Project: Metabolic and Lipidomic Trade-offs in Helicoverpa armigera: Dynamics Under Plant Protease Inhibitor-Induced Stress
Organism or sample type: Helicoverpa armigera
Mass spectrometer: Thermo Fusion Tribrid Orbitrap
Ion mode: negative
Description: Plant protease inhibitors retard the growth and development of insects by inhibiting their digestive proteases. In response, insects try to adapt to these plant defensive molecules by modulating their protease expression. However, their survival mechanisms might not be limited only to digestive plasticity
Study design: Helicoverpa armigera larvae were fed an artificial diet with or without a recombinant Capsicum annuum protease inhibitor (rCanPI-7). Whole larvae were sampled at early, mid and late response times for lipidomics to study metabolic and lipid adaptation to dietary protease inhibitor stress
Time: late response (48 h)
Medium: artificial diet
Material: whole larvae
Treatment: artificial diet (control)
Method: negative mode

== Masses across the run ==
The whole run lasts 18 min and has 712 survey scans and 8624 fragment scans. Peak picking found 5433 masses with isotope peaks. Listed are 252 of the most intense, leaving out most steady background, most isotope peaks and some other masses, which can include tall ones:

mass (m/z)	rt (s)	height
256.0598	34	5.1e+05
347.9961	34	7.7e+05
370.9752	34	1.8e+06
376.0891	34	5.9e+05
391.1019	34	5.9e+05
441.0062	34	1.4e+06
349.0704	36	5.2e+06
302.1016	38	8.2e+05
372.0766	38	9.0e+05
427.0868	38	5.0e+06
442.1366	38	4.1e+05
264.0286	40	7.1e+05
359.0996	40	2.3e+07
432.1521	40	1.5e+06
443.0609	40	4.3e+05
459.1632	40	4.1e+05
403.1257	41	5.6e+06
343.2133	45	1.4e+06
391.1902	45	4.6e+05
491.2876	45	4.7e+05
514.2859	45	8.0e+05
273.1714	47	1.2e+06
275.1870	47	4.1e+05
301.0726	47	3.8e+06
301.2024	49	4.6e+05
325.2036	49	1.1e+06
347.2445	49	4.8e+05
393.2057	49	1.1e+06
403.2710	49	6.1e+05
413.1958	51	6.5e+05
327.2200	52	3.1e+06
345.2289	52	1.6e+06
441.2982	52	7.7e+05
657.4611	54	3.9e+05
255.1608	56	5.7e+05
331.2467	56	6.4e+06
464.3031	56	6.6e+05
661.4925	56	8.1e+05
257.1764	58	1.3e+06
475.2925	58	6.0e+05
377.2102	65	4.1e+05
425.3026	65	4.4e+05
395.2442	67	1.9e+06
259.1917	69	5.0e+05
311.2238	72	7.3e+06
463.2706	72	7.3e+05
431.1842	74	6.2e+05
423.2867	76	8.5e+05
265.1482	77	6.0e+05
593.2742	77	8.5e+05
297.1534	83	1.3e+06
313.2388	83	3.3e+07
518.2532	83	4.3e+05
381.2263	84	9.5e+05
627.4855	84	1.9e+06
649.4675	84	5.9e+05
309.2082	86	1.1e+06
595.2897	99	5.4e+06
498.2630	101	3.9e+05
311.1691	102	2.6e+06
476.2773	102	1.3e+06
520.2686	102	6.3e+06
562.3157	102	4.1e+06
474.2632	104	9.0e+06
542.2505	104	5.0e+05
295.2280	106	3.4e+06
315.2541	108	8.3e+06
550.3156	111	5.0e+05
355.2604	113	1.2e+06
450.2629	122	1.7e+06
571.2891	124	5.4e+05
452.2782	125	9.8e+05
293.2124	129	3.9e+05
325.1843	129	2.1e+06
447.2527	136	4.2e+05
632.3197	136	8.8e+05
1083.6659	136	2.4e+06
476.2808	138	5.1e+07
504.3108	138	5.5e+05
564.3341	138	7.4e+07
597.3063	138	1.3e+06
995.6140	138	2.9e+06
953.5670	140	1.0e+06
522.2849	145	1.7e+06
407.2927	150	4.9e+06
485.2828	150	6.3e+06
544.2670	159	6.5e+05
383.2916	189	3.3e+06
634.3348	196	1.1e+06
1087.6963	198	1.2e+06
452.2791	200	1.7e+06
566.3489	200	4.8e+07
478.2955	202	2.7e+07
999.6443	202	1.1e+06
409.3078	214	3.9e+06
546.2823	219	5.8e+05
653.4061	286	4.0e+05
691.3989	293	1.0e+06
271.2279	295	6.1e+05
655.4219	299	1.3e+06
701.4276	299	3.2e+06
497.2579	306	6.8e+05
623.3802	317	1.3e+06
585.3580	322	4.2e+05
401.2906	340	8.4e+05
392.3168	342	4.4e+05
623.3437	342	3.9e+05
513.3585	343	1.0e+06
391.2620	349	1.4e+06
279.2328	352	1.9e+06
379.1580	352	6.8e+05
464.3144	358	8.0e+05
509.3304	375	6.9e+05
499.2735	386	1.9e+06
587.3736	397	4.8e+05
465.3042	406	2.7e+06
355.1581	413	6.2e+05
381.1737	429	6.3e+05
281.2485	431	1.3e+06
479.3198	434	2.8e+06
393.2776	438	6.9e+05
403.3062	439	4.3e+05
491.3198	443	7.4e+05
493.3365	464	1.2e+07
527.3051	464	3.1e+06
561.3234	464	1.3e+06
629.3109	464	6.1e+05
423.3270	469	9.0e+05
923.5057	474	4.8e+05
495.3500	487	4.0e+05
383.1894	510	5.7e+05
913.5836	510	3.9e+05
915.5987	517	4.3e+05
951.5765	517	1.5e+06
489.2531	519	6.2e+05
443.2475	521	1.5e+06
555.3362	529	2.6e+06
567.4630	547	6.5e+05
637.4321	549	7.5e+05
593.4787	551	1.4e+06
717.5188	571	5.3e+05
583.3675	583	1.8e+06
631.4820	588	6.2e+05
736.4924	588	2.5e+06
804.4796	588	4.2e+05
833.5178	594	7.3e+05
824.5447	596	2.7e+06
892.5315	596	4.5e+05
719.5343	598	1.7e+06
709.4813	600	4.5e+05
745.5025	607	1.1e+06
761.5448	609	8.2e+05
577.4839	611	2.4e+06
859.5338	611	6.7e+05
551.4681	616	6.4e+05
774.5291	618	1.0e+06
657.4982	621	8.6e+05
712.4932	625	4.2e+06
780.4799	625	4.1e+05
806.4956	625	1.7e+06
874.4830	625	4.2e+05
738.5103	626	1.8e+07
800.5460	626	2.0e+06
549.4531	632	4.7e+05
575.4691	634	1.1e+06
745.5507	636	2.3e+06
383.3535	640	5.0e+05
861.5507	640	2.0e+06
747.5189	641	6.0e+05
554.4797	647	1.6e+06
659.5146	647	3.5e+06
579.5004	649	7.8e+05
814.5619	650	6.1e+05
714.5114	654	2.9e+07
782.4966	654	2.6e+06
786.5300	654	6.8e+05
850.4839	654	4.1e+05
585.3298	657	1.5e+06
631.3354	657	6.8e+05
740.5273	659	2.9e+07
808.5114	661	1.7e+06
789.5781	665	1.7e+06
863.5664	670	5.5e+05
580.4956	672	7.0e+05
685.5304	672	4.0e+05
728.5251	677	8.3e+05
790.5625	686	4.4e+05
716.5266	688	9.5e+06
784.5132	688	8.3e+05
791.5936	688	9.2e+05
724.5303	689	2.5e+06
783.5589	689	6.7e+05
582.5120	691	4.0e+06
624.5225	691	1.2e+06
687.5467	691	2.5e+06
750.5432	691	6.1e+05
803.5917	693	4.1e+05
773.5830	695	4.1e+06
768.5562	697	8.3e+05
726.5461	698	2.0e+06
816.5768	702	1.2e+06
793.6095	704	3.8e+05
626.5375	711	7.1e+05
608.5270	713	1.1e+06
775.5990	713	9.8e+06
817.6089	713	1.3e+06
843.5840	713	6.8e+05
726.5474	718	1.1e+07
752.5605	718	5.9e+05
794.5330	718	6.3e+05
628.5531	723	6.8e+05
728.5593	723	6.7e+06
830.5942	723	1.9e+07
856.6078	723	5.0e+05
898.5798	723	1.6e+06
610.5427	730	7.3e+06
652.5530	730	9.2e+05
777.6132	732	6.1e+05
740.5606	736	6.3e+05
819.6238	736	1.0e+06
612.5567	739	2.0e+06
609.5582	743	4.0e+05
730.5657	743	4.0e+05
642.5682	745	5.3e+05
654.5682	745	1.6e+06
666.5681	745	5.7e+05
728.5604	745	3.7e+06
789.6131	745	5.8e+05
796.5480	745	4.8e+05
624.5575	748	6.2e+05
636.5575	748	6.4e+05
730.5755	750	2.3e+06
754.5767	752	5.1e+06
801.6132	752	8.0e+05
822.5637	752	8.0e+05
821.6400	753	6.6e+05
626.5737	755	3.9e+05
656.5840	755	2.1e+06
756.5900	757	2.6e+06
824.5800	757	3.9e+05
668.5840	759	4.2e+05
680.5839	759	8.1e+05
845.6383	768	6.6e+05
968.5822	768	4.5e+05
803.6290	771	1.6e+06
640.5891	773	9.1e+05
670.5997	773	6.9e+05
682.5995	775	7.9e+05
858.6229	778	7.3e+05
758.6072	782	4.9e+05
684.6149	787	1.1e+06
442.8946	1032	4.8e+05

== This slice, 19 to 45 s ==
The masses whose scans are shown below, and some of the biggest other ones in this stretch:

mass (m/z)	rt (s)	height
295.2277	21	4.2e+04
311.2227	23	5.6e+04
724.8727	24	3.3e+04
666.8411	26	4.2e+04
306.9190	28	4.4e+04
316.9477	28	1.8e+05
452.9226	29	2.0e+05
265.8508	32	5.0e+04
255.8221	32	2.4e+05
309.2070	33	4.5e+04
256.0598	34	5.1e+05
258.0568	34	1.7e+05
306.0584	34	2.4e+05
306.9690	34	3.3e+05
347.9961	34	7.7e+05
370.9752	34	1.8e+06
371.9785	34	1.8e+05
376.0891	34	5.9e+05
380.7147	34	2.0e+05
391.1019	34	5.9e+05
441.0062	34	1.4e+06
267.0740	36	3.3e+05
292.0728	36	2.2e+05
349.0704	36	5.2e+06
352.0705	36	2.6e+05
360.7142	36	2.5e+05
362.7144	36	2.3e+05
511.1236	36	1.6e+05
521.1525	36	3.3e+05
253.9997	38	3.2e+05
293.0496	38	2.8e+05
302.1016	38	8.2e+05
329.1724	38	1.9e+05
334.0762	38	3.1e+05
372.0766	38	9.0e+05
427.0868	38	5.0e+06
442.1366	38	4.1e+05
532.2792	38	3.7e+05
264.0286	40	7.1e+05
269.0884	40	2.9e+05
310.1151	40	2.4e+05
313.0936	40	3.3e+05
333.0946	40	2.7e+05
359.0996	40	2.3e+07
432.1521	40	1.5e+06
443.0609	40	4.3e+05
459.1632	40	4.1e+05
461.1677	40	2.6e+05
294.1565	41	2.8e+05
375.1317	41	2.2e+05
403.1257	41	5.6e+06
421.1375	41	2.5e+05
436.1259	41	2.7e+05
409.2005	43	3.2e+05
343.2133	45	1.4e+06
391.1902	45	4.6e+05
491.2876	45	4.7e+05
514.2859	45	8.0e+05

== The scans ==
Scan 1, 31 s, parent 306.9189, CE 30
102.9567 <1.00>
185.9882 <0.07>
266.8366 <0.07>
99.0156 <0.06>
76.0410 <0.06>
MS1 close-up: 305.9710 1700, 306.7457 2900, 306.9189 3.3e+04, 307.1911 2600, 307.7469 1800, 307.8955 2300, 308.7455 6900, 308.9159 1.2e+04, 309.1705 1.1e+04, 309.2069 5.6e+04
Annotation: Reads as inorganic or metal-containing ion. (p = 0.65)

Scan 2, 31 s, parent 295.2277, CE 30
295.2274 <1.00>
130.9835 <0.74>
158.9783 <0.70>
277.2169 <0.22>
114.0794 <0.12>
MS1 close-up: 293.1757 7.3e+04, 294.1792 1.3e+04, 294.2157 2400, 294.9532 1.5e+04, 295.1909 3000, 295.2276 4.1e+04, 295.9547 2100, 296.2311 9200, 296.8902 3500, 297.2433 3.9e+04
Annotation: Composition C18H31O3-; not identified further. This scan alone may not settle the call. Some main peaks are unassigned, so the spectrum may be mixed.

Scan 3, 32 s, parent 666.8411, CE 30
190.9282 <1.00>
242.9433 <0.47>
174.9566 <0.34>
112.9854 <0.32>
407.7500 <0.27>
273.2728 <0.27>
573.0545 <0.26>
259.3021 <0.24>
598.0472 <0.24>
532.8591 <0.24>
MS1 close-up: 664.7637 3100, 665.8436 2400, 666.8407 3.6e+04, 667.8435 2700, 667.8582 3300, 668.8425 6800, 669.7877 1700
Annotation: Reads as inorganic or metal-containing ion. (p = 0.65)

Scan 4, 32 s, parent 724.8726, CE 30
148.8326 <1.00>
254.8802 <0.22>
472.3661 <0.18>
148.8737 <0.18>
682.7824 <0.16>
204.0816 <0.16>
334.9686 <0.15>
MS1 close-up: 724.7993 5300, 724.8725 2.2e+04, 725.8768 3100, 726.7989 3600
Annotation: Likely salt cluster ion: C11H7O18F6Na8-. This scan alone may not settle the call. (p = 0.85)

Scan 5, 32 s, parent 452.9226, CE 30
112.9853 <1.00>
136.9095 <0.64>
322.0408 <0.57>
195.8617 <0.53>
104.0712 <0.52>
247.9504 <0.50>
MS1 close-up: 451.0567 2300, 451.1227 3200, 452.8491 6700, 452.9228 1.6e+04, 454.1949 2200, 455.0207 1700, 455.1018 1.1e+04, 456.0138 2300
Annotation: Reads as inorganic or metal-containing ion. (p = 0.65)

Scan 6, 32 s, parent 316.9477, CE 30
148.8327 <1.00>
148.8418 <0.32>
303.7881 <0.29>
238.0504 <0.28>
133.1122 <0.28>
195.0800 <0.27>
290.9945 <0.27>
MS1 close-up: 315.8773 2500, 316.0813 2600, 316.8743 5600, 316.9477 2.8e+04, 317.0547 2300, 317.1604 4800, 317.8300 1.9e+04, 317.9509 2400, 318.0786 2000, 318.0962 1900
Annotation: Reads as inorganic or metal-containing ion. This scan alone may not settle the call. (p = 0.78)

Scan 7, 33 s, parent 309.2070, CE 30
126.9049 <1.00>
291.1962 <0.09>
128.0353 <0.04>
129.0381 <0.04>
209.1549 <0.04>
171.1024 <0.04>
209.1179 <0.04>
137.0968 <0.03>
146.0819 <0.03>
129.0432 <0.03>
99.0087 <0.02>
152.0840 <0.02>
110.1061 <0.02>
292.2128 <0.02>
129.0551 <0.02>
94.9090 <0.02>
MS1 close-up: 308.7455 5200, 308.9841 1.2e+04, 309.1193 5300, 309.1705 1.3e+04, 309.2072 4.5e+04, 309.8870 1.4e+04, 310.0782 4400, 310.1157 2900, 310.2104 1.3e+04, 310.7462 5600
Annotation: Composition C18H29O4-; not identified further. Some main peaks are unassigned, so the spectrum may be mixed.

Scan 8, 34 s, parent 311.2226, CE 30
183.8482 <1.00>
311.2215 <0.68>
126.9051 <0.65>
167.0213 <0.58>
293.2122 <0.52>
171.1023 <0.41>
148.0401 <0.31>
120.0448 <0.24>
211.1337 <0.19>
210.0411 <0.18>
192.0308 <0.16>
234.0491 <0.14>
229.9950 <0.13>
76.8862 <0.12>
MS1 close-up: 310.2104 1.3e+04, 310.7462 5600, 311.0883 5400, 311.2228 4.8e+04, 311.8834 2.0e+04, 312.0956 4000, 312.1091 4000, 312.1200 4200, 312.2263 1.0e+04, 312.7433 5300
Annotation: Ion formula probably C18H31O4-. Some main peaks are unassigned, so the spectrum may be mixed.

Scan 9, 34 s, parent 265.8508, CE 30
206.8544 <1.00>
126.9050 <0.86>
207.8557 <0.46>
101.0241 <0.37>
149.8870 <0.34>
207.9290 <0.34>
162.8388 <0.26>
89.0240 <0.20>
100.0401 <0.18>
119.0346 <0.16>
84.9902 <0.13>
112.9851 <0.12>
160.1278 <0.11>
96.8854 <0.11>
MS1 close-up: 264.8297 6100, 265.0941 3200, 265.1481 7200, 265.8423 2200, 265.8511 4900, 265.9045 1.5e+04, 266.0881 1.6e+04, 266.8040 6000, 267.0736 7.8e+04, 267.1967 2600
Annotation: Reads as inorganic or metal-containing ion. (p = 0.65) The spectrum may be mixed.

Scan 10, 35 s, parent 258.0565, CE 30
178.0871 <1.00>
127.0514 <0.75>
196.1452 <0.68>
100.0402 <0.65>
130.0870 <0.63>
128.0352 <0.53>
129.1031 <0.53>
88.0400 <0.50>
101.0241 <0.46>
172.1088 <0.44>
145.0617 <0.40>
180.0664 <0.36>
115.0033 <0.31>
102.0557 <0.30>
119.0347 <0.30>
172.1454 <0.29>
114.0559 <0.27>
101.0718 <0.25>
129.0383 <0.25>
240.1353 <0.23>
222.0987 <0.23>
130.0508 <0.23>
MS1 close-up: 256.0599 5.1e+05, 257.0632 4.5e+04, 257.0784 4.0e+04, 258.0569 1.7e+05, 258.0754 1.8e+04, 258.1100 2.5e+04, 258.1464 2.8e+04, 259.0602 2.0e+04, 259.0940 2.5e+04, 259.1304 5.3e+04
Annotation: No confident match or formula.

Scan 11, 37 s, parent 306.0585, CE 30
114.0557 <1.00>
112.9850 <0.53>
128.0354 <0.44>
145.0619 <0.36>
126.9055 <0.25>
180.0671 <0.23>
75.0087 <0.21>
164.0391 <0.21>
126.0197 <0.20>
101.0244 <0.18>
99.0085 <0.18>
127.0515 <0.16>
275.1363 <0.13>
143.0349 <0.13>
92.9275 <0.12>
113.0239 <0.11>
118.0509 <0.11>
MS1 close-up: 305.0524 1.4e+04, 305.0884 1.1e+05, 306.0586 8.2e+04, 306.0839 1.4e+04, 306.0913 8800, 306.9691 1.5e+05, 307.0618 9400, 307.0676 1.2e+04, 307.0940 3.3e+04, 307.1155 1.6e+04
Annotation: Tentative formulas, best first: C10H16N3O4S2-, score 0.18.

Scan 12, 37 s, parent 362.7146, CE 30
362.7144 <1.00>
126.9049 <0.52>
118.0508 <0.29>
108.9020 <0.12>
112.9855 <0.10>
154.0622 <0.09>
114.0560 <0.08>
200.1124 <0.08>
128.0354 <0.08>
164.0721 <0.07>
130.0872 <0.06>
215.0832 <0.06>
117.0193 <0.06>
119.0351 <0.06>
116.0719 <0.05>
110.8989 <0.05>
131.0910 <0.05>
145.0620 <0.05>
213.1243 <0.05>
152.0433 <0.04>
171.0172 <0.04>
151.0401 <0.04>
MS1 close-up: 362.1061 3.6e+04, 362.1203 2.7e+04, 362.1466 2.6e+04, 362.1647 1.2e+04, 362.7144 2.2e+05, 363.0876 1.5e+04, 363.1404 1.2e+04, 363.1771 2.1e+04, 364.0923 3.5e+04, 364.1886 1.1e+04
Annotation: Reads as inorganic or metal-containing ion. This scan alone may not settle the call. (p = 0.75)

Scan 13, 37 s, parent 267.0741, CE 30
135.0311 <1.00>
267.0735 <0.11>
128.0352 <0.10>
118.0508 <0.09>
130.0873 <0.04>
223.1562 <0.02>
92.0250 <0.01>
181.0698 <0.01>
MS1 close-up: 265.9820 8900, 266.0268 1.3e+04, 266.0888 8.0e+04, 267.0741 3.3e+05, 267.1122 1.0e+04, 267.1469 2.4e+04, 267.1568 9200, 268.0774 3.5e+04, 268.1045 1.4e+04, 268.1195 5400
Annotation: [M-H]- of C10H12N4O5, probably Inosine, O=c1nc[nH]c2c1ncn2C1OC(CO)C(O)C1O. (p = 0.79).
Candidates for C10H12N4O5 [M-H]-, with the chance of each: Inosine, O=c1nc[nH]c2c1ncn2C1OC(CO)C(O)C1O 79%; Allopurinol riboside, OCC1OC(n2ncc3c(O)ncnc32)C(O)C1O 10%; not listed 11%
Assigned peaks: 267.0735 = precursor; 135.0311 = C5H3N4O- from *n1cnc2c(=O)nc[nH]c21; 128.0352 = C5H6NO3-; 118.0508 = C4H8NO3-

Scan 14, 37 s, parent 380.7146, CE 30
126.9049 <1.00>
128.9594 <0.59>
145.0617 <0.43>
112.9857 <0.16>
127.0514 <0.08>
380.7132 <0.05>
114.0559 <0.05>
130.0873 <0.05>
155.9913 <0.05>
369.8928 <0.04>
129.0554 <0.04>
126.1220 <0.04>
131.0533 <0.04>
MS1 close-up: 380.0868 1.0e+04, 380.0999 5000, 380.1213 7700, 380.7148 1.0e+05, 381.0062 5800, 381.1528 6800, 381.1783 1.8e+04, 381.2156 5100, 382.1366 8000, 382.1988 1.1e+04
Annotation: Reads as inorganic or metal-containing ion. (p = 0.80)

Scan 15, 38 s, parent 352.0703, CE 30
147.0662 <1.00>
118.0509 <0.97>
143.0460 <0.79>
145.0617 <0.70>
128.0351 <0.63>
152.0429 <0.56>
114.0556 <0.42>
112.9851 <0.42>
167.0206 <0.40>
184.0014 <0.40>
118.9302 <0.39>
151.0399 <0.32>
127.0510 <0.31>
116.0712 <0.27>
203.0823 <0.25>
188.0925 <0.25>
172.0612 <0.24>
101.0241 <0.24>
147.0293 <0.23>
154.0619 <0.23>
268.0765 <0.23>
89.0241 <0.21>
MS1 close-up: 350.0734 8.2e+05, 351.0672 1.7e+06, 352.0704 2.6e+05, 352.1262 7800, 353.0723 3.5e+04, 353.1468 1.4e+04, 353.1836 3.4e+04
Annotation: Not annotated.

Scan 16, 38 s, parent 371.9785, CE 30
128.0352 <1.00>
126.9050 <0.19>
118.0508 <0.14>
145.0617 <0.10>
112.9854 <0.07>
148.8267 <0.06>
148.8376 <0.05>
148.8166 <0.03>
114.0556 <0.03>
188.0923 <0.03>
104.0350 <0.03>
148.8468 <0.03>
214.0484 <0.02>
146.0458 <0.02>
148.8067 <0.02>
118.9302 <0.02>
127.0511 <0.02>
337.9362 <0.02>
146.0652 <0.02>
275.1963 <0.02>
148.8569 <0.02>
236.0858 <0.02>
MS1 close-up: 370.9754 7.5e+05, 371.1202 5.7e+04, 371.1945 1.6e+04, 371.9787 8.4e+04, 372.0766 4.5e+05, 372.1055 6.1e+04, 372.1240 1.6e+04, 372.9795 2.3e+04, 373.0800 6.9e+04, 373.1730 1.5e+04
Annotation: Unassigned. The spectrum may be mixed.

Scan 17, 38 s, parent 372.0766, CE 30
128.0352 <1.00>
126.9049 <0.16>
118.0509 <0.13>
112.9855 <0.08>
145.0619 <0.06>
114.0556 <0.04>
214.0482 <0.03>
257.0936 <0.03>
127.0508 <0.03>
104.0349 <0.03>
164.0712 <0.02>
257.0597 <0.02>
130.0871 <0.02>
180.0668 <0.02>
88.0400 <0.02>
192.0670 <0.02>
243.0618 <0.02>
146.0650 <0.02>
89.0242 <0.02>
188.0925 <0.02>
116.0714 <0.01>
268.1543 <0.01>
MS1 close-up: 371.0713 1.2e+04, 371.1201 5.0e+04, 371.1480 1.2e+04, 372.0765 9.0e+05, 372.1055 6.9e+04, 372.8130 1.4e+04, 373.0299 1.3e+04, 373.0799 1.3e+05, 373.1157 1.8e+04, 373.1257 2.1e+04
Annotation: Ion formula probably C15H18NO8S-. (p = 0.51).
Assigned peaks: 128.0352 = C5H6NO3-; 118.0509 = C4H8NO3-; 114.0556 = C5H8NO2-

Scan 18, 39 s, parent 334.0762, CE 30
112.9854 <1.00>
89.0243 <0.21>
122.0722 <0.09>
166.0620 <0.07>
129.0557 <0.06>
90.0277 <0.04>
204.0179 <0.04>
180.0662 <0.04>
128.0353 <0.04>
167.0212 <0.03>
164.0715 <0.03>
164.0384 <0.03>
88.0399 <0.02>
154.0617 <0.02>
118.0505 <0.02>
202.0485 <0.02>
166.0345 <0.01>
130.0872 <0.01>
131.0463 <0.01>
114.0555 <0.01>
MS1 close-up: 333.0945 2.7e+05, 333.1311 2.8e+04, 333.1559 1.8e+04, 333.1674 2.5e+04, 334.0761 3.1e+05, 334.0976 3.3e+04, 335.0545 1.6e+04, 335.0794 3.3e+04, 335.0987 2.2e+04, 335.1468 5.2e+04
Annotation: Ion formula probably C10H17NNaO10-. Another ion of the same compound would help confirm this. (p = 0.83).
Assigned peaks: 129.0557 = C6H9O3-; 112.9854 = C2H2NaO4-; 89.0243 = C3H5O3-

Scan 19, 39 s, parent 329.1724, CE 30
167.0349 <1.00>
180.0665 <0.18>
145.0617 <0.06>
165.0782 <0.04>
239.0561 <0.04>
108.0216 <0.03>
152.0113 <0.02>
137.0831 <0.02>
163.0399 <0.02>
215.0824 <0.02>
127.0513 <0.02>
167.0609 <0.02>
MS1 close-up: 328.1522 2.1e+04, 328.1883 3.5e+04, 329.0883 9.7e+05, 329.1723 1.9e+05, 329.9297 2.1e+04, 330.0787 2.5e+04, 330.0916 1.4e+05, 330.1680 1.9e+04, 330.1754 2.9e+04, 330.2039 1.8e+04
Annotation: Tentative formulas, best first: C15H25N2O6-, score 0.73. Top candidate: [M-H]- of C15H26N2O6. If C15H25N2O6-: assigned ions: 180.0665 C9H10NO3-, 167.0349 C8H7O4-, 145.0617 C5H9N2O3-. The spectrum may be mixed.

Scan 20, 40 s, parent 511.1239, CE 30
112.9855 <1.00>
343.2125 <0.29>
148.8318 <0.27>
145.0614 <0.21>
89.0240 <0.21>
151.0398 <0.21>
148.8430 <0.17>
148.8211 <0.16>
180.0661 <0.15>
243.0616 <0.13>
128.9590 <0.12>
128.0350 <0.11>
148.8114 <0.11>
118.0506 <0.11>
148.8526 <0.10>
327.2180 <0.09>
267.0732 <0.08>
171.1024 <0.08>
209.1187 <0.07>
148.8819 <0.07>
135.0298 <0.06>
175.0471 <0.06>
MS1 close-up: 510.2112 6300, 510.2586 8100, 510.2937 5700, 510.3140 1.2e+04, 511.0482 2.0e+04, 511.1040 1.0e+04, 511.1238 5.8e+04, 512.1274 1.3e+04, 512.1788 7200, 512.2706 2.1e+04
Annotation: Ion formula probably C20H28ClO13-. Another ion of the same compound would help confirm this. Some main peaks are unassigned, so the spectrum may be mixed.

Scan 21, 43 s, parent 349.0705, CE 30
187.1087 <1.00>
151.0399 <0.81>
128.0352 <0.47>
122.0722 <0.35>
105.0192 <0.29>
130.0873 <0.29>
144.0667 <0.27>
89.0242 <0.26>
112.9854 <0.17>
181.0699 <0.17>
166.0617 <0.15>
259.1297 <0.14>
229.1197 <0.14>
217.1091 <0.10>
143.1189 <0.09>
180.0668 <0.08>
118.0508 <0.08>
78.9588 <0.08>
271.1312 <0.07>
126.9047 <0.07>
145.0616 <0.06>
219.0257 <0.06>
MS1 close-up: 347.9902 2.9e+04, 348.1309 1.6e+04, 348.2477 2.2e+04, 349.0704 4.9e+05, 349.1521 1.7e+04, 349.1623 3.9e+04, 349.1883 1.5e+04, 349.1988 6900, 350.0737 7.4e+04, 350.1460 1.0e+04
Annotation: Ion formula probably C14H18ClO8-. This scan alone may not settle the call. Some main peaks are unassigned, so the spectrum may be mixed.

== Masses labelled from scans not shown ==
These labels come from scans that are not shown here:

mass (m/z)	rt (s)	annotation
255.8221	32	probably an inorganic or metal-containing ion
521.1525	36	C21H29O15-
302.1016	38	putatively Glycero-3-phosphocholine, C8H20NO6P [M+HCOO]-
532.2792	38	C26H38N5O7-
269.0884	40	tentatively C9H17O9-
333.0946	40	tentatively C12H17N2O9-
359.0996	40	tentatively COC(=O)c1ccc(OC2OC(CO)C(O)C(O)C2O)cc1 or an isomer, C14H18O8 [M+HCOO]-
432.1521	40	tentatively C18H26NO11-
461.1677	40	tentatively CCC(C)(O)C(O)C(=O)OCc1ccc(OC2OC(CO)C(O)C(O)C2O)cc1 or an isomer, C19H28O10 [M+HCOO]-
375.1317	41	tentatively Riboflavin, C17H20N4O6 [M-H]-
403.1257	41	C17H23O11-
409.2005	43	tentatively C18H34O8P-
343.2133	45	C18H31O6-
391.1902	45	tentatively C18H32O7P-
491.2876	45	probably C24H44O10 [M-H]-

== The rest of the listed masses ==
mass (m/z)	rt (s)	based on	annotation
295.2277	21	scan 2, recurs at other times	probably C18H31O3- (the spectrum may be mixed) (perhaps background, or a peak's tail)
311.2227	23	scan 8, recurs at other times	tentatively C18H31O4- (the spectrum may be mixed) (perhaps background, or a peak's tail)
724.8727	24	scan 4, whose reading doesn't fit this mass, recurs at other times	not assigned (perhaps background, or a peak's tail)
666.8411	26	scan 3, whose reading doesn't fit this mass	not assigned
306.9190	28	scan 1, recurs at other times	probably an inorganic or metal-containing ion (perhaps background, or a peak's tail)
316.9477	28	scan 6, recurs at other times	probably an inorganic or metal-containing ion (perhaps background, or a peak's tail)
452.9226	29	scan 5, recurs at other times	probably an inorganic or metal-containing ion (perhaps background, or a peak's tail)
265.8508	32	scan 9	probably an inorganic or metal-containing ion
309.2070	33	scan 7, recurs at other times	probably C18H29O4- (the spectrum may be mixed) (perhaps background, or a peak's tail)
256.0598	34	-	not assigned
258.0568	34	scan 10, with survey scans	probably an isotope peak of 256.0598
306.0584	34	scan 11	not assigned
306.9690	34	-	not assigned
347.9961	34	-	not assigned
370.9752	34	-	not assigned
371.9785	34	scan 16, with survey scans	probably an isotope peak of 370.9752
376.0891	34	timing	probably [M+NO3]- of the molecule that gives 349.0704 (tentatively C14H18O8)
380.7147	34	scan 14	probably an inorganic or metal-containing ion
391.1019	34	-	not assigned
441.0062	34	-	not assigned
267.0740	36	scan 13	likely Inosine, C10H12N4O5 [M-H]-
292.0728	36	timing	probably [M+Cl]- of the molecule that gives 302.1016 (putatively Glycero-3-phosphocholine)
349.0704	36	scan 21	tentatively C14H18ClO8- (the spectrum may be mixed), which with 376.0891 fits [M+Cl]- of C14H18O8
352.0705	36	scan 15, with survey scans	probably an isotope peak of 349.0704
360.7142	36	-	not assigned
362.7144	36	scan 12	probably an inorganic or metal-containing ion
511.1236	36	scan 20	tentatively C20H28ClO13- (the spectrum may be mixed)
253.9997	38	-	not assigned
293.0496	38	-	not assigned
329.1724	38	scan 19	not assigned
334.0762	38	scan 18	tentatively C10H17NNaO10-
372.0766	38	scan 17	tentatively C15H18NO8S-
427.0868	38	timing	probably [M+HCOO+HCOONa]- of the molecule that gives 359.0996 (tentatively COC(=O)c1ccc(OC2OC(CO)C(O)C(O)C2O)cc1 or an isomer)
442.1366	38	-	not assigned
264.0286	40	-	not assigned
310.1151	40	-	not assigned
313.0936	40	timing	probably [M-H]- of the molecule that gives 359.0996 (tentatively COC(=O)c1ccc(OC2OC(CO)C(O)C(O)C2O)cc1 or an isomer)
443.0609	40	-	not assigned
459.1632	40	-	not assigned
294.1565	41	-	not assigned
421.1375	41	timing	probably [M+HCOO]- of the molecule that gives 375.1317 (tentatively Riboflavin)
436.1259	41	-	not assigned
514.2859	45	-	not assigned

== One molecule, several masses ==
- At 36 s, 2 masses probably come from one molecule, C14H18O8: 349.0704 [M+Cl]- and 376.0891 [M+NO3]-.
- At 38 s, 2 masses probably come from one molecule, putatively Glycero-3-phosphocholine (C8H20NO6P): 302.1016 [M+HCOO]- and 292.0728 [M+Cl]-.
- At 40 s, 3 masses probably come from one molecule, tentatively COC(=O)c1ccc(OC2OC(CO)C(O)C(O)C2O)cc1 or an isomer (C14H18O8): 359.0996 [M+HCOO]-, 313.0936 [M-H]- and 427.0868 [M+HCOO+HCOONa]-.
- At 41 s, 2 masses probably come from one molecule, tentatively Riboflavin (C17H20N4O6): 375.1317 [M-H]- and 421.1375 [M+HCOO]-.